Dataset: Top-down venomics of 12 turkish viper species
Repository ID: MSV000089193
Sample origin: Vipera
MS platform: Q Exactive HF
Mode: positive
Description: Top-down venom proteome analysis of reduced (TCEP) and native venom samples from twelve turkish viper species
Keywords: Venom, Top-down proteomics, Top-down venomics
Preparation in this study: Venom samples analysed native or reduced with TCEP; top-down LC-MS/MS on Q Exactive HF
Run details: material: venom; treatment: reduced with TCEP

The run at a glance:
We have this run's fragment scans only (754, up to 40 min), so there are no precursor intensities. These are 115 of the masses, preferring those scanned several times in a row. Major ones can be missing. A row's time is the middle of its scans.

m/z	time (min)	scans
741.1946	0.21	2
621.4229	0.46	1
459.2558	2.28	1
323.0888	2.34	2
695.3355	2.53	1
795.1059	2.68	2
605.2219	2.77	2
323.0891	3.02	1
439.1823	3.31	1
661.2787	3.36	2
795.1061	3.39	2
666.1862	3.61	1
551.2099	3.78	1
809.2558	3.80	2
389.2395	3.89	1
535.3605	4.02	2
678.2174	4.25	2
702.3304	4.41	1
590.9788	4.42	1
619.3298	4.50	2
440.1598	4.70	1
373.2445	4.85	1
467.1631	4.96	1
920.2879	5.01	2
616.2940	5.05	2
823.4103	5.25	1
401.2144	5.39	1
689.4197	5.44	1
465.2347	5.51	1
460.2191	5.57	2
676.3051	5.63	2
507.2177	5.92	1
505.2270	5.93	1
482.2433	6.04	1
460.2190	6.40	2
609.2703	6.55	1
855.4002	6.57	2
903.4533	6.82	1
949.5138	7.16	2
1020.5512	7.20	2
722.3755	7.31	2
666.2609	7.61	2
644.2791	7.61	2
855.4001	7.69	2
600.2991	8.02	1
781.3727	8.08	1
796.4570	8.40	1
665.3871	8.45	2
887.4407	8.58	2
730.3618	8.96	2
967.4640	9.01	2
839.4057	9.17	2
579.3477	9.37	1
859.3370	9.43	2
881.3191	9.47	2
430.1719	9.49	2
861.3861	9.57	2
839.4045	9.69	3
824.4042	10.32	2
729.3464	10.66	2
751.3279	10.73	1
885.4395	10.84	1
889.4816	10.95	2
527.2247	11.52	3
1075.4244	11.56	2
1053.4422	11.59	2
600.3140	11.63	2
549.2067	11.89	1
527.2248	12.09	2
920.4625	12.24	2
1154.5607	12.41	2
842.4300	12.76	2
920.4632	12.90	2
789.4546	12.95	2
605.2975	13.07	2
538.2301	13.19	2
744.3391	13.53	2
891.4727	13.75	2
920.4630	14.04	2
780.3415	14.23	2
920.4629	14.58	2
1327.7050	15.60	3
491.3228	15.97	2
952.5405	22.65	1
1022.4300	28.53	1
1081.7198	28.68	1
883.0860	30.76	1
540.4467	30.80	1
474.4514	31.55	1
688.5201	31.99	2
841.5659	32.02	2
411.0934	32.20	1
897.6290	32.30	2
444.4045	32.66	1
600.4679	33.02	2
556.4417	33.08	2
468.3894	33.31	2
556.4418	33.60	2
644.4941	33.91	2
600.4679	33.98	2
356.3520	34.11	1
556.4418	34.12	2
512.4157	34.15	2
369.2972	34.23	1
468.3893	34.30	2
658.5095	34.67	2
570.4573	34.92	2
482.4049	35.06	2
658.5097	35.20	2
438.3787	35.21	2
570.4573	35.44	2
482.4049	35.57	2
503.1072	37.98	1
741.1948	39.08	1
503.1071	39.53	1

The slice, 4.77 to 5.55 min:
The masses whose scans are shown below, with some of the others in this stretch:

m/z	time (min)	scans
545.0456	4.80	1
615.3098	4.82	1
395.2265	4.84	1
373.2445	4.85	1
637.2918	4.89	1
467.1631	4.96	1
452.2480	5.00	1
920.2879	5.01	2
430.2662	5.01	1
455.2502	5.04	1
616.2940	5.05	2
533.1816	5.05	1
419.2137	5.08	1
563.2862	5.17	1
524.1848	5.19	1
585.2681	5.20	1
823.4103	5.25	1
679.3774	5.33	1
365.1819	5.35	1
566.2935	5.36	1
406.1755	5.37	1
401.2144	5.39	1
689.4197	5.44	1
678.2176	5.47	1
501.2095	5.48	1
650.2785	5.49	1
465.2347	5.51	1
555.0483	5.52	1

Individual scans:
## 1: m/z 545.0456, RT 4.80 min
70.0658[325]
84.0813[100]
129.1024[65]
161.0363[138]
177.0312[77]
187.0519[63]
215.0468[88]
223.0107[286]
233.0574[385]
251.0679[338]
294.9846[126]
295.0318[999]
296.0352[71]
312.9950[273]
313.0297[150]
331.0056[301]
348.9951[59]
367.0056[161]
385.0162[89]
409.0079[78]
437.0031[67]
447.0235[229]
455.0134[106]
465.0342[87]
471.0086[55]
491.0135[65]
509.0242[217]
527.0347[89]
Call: Best formula C16H10F2N8O12 as [M+H]+; not identified further.
Peaks:
  m/z 527.0347 C16H9F2N8O11+
  m/z 509.0242 C16H7F2N8O10+

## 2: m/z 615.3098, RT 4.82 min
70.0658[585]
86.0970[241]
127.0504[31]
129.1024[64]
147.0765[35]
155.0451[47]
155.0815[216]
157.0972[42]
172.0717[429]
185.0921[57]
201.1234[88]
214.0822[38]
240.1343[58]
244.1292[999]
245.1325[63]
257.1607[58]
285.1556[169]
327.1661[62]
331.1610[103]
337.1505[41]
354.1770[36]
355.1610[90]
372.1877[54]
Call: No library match. No formula scored well. By mass alone: 172.0717 C6H10N3O3+, 155.0815 C7H11N2O2+, 86.0970 C5H12N+.

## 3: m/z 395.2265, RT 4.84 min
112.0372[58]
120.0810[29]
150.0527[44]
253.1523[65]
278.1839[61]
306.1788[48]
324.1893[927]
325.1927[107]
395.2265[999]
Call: Ion C17H32N4NaO5+, likely [M+Na]+ of C17H32N4O5; structure open. Another ion of the same compound would help confirm this.
Peaks:
  m/z 395.2265 C17H32N4NaO5+ precursor
  m/z 324.1893 C14H27N3NaO4+
  m/z 306.1788 C14H25N3NaO3+
  m/z 278.1839 C13H25N3NaO2+
  m/z 253.1523 C11H22N2NaO3+
  m/z 150.0527 C6H9NNaO2+
  m/z 112.0372 C3H7NNaO2+

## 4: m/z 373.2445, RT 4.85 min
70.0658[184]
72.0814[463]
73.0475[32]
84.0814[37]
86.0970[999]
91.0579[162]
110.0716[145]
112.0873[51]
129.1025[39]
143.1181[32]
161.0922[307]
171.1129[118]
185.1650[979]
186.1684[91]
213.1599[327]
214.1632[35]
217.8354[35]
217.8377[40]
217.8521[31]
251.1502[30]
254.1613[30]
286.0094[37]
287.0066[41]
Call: Comes out with scan 3, and the two masses fit one molecule, C17H32N4O5, as [M+Na]+ there and [M+H]+ here. The ion is then C17H33N4O5+.
Possible structures for C17H32N4O5 [M+H]+ (probability):
  CCC(C)C(NC(=O)C(N)C(C)C)C(=O)NC(C)C(=O)NC(C)C(=O)O (in silico) 0.15
  none of these 0.85
Peaks:
  m/z 213.1599 C11H21N2O2+
  m/z 185.1650 C10H21N2O+
  m/z 171.1129 C8H15N2O2+
  m/z 161.0922 C6H13N2O3+
  m/z 112.0873 C5H10N3+
  m/z 110.0716 C5H8N3+
  m/z 86.0970 C5H12N+
  m/z 72.0814 C4H10N+
  m/z 70.0658 C4H8N+

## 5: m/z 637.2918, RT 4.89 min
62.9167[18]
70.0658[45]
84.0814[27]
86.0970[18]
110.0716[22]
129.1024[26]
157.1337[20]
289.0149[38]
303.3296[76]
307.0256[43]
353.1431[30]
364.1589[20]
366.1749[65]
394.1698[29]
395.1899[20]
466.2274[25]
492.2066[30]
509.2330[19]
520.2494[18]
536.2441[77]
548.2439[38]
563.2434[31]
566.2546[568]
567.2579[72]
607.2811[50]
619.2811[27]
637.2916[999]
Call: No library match. Ranked ion formulas (unconfirmed): C26H45N4O14+, score 0.22.

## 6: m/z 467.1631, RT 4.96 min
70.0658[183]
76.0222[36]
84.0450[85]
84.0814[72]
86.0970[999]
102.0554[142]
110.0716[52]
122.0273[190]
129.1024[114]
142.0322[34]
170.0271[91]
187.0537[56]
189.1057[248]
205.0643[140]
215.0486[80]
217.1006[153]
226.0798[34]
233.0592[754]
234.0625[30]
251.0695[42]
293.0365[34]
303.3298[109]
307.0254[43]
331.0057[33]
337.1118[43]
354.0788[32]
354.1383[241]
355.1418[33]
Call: Tentative composition C17H31N4O7S2+. Likely class: Polypeptides.
Peaks:
  m/z 189.1057 C8H17N2OS+
  m/z 170.0271 C7H8NO2S+
  m/z 122.0273 C3H8NO2S+
  m/z 110.0716 C5H8N3+
  m/z 102.0554 C4H8NO2+
  m/z 86.0970 C5H12N+
  m/z 84.0814 C5H10N+
  m/z 84.0450 C4H6NO+
  m/z 70.0658 C4H8N+

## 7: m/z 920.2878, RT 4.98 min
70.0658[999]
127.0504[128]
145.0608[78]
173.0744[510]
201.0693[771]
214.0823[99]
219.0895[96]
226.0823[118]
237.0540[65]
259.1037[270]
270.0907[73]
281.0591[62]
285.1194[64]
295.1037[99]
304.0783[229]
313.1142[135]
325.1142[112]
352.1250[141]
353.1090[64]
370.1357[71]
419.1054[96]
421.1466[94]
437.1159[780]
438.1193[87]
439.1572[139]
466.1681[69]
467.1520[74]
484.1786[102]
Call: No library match. No formula scored well. By mass alone: 145.0608 C5H9N2O3+, 127.0504 C5H7N2O2+.

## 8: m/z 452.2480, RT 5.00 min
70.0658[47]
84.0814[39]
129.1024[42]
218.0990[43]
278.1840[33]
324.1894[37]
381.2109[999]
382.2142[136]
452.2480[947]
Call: Ion C19H35N5NaO6+, likely [M+Na]+ of C19H35N5O6; structure open. Another ion of the same compound would help confirm this.
Peaks:
  m/z 452.2480 C19H35N5NaO6+ precursor
  m/z 381.2109 C16H30N4NaO5+
  m/z 70.0658 C4H8N+

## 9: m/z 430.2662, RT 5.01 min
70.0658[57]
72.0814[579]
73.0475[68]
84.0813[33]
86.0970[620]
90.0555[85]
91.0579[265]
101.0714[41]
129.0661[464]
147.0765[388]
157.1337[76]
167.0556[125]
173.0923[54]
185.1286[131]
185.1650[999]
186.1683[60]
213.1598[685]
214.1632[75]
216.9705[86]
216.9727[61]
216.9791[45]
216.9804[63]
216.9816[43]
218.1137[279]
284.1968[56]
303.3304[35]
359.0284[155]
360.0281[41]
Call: Appears at about the same time as scan 8, and the two masses fit one molecule, C19H35N5O6, as [M+Na]+ there and [M+H]+ here. The ion is then C19H36N5O6+.
Peaks:
  m/z 284.1968 C14H26N3O3+
  m/z 218.1137 C8H16N3O4+
  m/z 213.1598 C11H21N2O2+
  m/z 185.1650 C10H21N2O+
  m/z 185.1286 C9H17N2O2+
  m/z 173.0923 C7H13N2O3+
  m/z 157.1337 C8H17N2O+
  m/z 147.0765 C5H11N2O3+
  m/z 129.0661 C5H9N2O2+
  m/z 101.0714 C4H9N2O+
  m/z 90.0555 C3H8NO2+
  m/z 86.0970 C5H12N+
  m/z 72.0814 C4H10N+
  m/z 70.0658 C4H8N+

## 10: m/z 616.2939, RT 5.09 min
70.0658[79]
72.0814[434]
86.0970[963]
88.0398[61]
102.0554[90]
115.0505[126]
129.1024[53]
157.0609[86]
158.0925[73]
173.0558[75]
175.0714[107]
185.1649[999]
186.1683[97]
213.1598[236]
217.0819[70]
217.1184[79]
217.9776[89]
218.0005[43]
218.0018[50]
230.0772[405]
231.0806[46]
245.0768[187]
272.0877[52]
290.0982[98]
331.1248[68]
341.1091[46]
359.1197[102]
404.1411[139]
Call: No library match. No formula scored well. By mass alone: 173.0558 C6H9N2O4+, 158.0925 C6H12N3O2+, 157.0609 C6H9N2O3+, 115.0505 C4H7N2O2+, 102.0554 C4H8NO2+, 88.0398 C3H6NO2+.

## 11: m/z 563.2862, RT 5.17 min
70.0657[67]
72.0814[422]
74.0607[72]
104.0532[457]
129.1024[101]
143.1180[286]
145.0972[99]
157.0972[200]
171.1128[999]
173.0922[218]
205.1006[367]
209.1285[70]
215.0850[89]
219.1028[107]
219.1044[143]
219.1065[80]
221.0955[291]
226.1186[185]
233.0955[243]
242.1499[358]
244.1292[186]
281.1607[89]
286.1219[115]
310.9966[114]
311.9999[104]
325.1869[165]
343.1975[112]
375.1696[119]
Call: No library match. No formula scored well. By mass alone: 173.0922 C7H13N2O3+, 171.1128 C8H15N2O2+, 157.0972 C7H13N2O2+, 145.0972 C6H13N2O2+, 143.1180 C7H15N2O+.

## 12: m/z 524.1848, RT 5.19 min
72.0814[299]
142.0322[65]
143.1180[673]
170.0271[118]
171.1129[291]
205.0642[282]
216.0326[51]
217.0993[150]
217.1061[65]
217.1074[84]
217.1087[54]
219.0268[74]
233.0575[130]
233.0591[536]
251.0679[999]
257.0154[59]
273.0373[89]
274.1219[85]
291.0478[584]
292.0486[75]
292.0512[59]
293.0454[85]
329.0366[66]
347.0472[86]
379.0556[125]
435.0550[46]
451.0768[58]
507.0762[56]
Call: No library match. No formula scored well. By mass alone: 171.1129 C8H15N2O2+, 143.1180 C7H15N2O+.

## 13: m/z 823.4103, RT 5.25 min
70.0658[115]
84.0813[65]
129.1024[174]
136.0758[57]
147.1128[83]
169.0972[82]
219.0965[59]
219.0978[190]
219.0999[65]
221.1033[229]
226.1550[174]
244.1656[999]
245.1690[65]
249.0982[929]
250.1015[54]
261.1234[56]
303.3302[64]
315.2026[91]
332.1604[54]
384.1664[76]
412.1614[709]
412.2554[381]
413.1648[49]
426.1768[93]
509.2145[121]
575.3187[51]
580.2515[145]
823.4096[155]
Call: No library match. No formula scored well. By mass alone: 169.0972 C8H13N2O2+, 147.1128 C6H15N2O2+, 136.0758 C8H10NO+.

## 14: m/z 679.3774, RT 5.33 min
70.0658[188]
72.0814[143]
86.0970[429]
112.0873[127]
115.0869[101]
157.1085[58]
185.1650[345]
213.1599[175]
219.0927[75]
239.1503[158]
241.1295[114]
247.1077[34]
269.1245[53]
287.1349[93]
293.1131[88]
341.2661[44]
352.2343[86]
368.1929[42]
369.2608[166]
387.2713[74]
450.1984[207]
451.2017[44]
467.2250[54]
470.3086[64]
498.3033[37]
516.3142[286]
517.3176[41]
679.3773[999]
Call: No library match. No formula scored well. By mass alone: 157.1085 C6H13N4O+, 115.0869 C5H11N2O+, 112.0873 C5H10N3+.

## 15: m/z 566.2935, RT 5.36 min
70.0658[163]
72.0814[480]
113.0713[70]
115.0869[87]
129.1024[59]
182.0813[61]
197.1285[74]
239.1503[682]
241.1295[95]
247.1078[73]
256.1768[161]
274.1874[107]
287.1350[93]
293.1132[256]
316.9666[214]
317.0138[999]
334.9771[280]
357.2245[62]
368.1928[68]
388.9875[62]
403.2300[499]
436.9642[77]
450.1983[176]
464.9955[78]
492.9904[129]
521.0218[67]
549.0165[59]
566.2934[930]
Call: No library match. No formula scored well. By mass alone: 115.0869 C5H11N2O+, 113.0713 C5H9N2O+.

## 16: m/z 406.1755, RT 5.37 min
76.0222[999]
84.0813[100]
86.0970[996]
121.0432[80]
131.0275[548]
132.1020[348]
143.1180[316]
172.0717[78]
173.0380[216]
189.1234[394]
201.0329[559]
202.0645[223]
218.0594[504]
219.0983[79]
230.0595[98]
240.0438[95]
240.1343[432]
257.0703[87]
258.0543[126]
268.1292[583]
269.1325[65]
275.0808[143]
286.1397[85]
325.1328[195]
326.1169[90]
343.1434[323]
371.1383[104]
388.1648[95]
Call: Ion C15H28N5O6S+, likely [M+H]+ of C15H27N5O6S; structure open.
Peaks:
  m/z 388.1648 C15H26N5O5S+
  m/z 371.1383 C15H23N4O5S+
  m/z 343.1434 C14H23N4O4S+
  m/z 326.1169 C14H20N3O4S+
  m/z 325.1328 C14H21N4O3S+
  m/z 286.1397 C12H20N3O5+
  m/z 275.0808 C9H15N4O4S+
  m/z 268.1292 C12H18N3O4+
  m/z 258.0543 C9H12N3O4S+
  m/z 257.0703 C9H13N4O3S+
  m/z 240.1343 C11H18N3O3+
  m/z 230.0595 C8H12N3O3S+
  m/z 219.0983 C8H15N2O5+
  m/z 189.1234 C8H17N2O3+
  m/z 172.0717 C6H10N3O3+
  m/z 143.1180 C7H15N2O+
  m/z 132.1020 C6H14NO2+
  m/z 131.0275 C4H7N2OS+
  m/z 121.0432 C3H9N2OS+
  m/z 86.0970 C5H12N+
  m/z 84.0813 C5H10N+
  m/z 76.0222 C2H6NS+

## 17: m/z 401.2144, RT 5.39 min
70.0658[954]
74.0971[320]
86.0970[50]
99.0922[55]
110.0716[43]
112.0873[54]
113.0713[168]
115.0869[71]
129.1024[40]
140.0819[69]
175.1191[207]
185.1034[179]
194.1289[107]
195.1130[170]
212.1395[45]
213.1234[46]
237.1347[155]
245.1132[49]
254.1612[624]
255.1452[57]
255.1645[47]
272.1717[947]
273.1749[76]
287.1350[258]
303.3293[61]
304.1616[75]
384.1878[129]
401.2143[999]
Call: Ion C16H29N6O6+, likely [M+H]+ of C16H28N6O6; structure open.
Possible structures for C16H28N6O6 [M+H]+ (probability):
  Glu-Pro-Arg, NC(N)=NCCCC(NC(=O)C1CCCN1C(=O)C(N)CCC(=O)O)C(=O)O 0.14
  Pro-Arg-Glu, NC(N)=NCCCC(NC(=O)C1CCCN1)C(=O)NC(CCC(=O)O)C(=O)O 0.05
  none of these 0.81
Peaks:
  m/z 401.2143 C16H29N6O6+ precursor
  m/z 384.1878 C16H26N5O6+
  m/z 304.1616 C11H22N5O5+
  m/z 287.1350 C11H19N4O5+
  m/z 272.1717 C11H22N5O3+
  m/z 255.1452 C11H19N4O3+
  m/z 254.1612 C11H20N5O2+
  m/z 245.1132 C10H17N2O5+
  m/z 237.1347 C11H17N4O2+
  m/z 213.1234 C10H17N2O3+
  m/z 212.1395 C10H18N3O2+
  m/z 195.1130 C10H15N2O2+
  m/z 194.1289 C10H16N3O+
  m/z 185.1034 C7H13N4O2+
  m/z 175.1191 C6H15N4O2+
  m/z 140.0819 C6H10N3O+
  m/z 115.0869 C5H11N2O+
  m/z 113.0713 C5H9N2O+
  m/z 112.0873 C5H10N3+
  m/z 110.0716 C5H8N3+
  m/z 99.0922 C5H11N2+
  m/z 86.0970 C5H12N+
  m/z 74.0971 C4H12N+
  m/z 70.0658 C4H8N+

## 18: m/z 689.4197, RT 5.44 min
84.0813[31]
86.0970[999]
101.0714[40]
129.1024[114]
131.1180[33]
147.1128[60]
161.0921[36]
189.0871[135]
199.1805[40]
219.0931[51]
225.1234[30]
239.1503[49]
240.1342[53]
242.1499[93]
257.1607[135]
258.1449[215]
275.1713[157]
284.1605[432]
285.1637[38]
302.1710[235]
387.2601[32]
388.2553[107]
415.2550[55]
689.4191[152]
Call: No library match. No formula scored well. By mass alone: 147.1128 C6H15N2O2+, 86.0970 C5H12N+.

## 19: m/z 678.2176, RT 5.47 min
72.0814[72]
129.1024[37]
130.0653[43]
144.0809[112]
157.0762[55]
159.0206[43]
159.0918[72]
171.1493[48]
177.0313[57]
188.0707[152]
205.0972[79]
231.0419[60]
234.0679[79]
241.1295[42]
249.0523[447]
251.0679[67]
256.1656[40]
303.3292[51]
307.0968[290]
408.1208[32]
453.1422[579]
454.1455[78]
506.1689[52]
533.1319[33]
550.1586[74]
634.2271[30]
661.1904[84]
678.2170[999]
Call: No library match. No formula scored well. By mass alone: 171.1493 C9H19N2O+, 159.0918 C10H11N2+, 157.0762 C10H9N2+, 144.0809 C10H10N+, 130.0653 C9H8N+.

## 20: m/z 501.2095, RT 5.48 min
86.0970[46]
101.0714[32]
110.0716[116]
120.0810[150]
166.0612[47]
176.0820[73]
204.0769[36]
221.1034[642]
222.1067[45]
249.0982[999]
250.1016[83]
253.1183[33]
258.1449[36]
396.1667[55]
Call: Ion C23H29N6O7+, likely [M+H]+ of C23H28N6O7; structure open.
Peaks:
  m/z 396.1667 C20H22N5O4+
  m/z 249.0982 C11H13N4O3+
  m/z 221.1034 C10H13N4O2+
  m/z 176.0820 C9H10N3O+
  m/z 166.0612 C7H8N3O2+
  m/z 120.0810 C8H10N+
  m/z 110.0716 C5H8N3+
  m/z 86.0970 C5H12N+

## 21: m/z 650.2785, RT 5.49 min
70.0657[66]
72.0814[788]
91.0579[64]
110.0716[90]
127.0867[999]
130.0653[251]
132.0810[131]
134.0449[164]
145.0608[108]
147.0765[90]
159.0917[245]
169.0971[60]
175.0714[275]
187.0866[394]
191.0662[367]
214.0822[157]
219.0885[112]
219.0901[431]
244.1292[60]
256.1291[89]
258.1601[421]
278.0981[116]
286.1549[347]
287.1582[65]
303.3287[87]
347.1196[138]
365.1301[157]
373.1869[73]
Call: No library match. No formula scored well. By mass alone: 169.0971 C8H13N2O2+, 159.0917 C10H11N2+, 147.0765 C5H11N2O3+, 145.0608 C5H9N2O3+, 132.0810 C9H10N+, 130.0653 C9H8N+, 127.0867 C6H11N2O+, 110.0716 C5H8N3+.

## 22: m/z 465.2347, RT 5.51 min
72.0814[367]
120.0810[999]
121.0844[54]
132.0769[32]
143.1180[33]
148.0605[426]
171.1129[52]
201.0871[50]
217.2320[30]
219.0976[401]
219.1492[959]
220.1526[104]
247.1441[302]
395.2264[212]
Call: [M+H]+ of C22H32N4O7; a weak lead is CC(NC(=O)C(NC(=O)C(N)Cc1ccccc1)C(C)C)C(=O)NC(CCC(=O)O)C(=O)O or something close to it.
Peaks:
  m/z 247.1441 C14H19N2O2+
  m/z 219.1492 C13H19N2O+
  m/z 219.0976 C8H15N2O5+
  m/z 201.0871 C8H13N2O4+
  m/z 171.1129 C8H15N2O2+
  m/z 148.0605 C5H10NO4+
  m/z 120.0810 C8H10N+
  m/z 72.0814 C4H10N+

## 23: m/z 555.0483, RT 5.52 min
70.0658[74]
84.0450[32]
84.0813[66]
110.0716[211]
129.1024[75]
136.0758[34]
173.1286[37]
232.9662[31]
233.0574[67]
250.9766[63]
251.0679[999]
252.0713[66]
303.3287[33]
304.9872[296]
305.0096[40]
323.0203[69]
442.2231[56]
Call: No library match. No formula scored well. By mass alone: 110.0716 C5H8N3+.

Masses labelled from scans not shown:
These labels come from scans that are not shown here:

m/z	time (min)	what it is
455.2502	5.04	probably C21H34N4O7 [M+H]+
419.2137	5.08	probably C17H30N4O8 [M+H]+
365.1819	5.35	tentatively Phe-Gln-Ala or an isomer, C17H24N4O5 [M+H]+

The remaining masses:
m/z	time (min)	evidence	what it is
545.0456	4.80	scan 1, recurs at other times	probably C16H10F2N8O12 [M+H]+ (perhaps background, or a peak's tail)
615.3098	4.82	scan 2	unknown
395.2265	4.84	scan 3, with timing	probably [M+Na]+ of the molecule that gives 373.2445 (C17H32N4O5)
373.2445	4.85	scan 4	probably C17H32N4O5 [M+H]+
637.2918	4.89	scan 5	unknown
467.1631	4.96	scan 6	tentatively C17H31N4O7S2+
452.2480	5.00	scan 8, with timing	probably [M+Na]+ of the molecule that gives 430.2662 (C19H35N5O6)
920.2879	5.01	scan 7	unknown
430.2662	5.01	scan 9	probably C19H35N5O6 [M+H]+
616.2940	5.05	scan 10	unknown
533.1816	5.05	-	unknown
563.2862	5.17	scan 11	unknown
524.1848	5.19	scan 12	unknown
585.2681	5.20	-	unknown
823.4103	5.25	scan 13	unknown
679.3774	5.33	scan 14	unknown
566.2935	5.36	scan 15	unknown
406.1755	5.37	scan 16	probably C15H27N5O6S [M+H]+
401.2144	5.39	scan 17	probably C16H28N6O6 [M+H]+
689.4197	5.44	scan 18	unknown
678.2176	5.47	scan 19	unknown
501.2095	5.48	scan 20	probably C23H28N6O7 [M+H]+
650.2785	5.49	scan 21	unknown
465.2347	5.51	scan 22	tentatively CC(NC(=O)C(NC(=O)C(N)Cc1ccccc1)C(C)C)C(=O)NC(CCC(=O)O)C(=O)O or an isomer, C22H32N4O7 [M+H]+
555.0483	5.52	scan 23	unknown

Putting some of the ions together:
- At 4.85 min, 2 masses probably come from one molecule, C17H32N4O5: 373.2445 [M+H]+ and 395.2265 [M+Na]+.
- At 5.01 min, 2 masses probably come from one molecule, C19H35N5O6: 430.2662 [M+H]+ and 452.2480 [M+Na]+.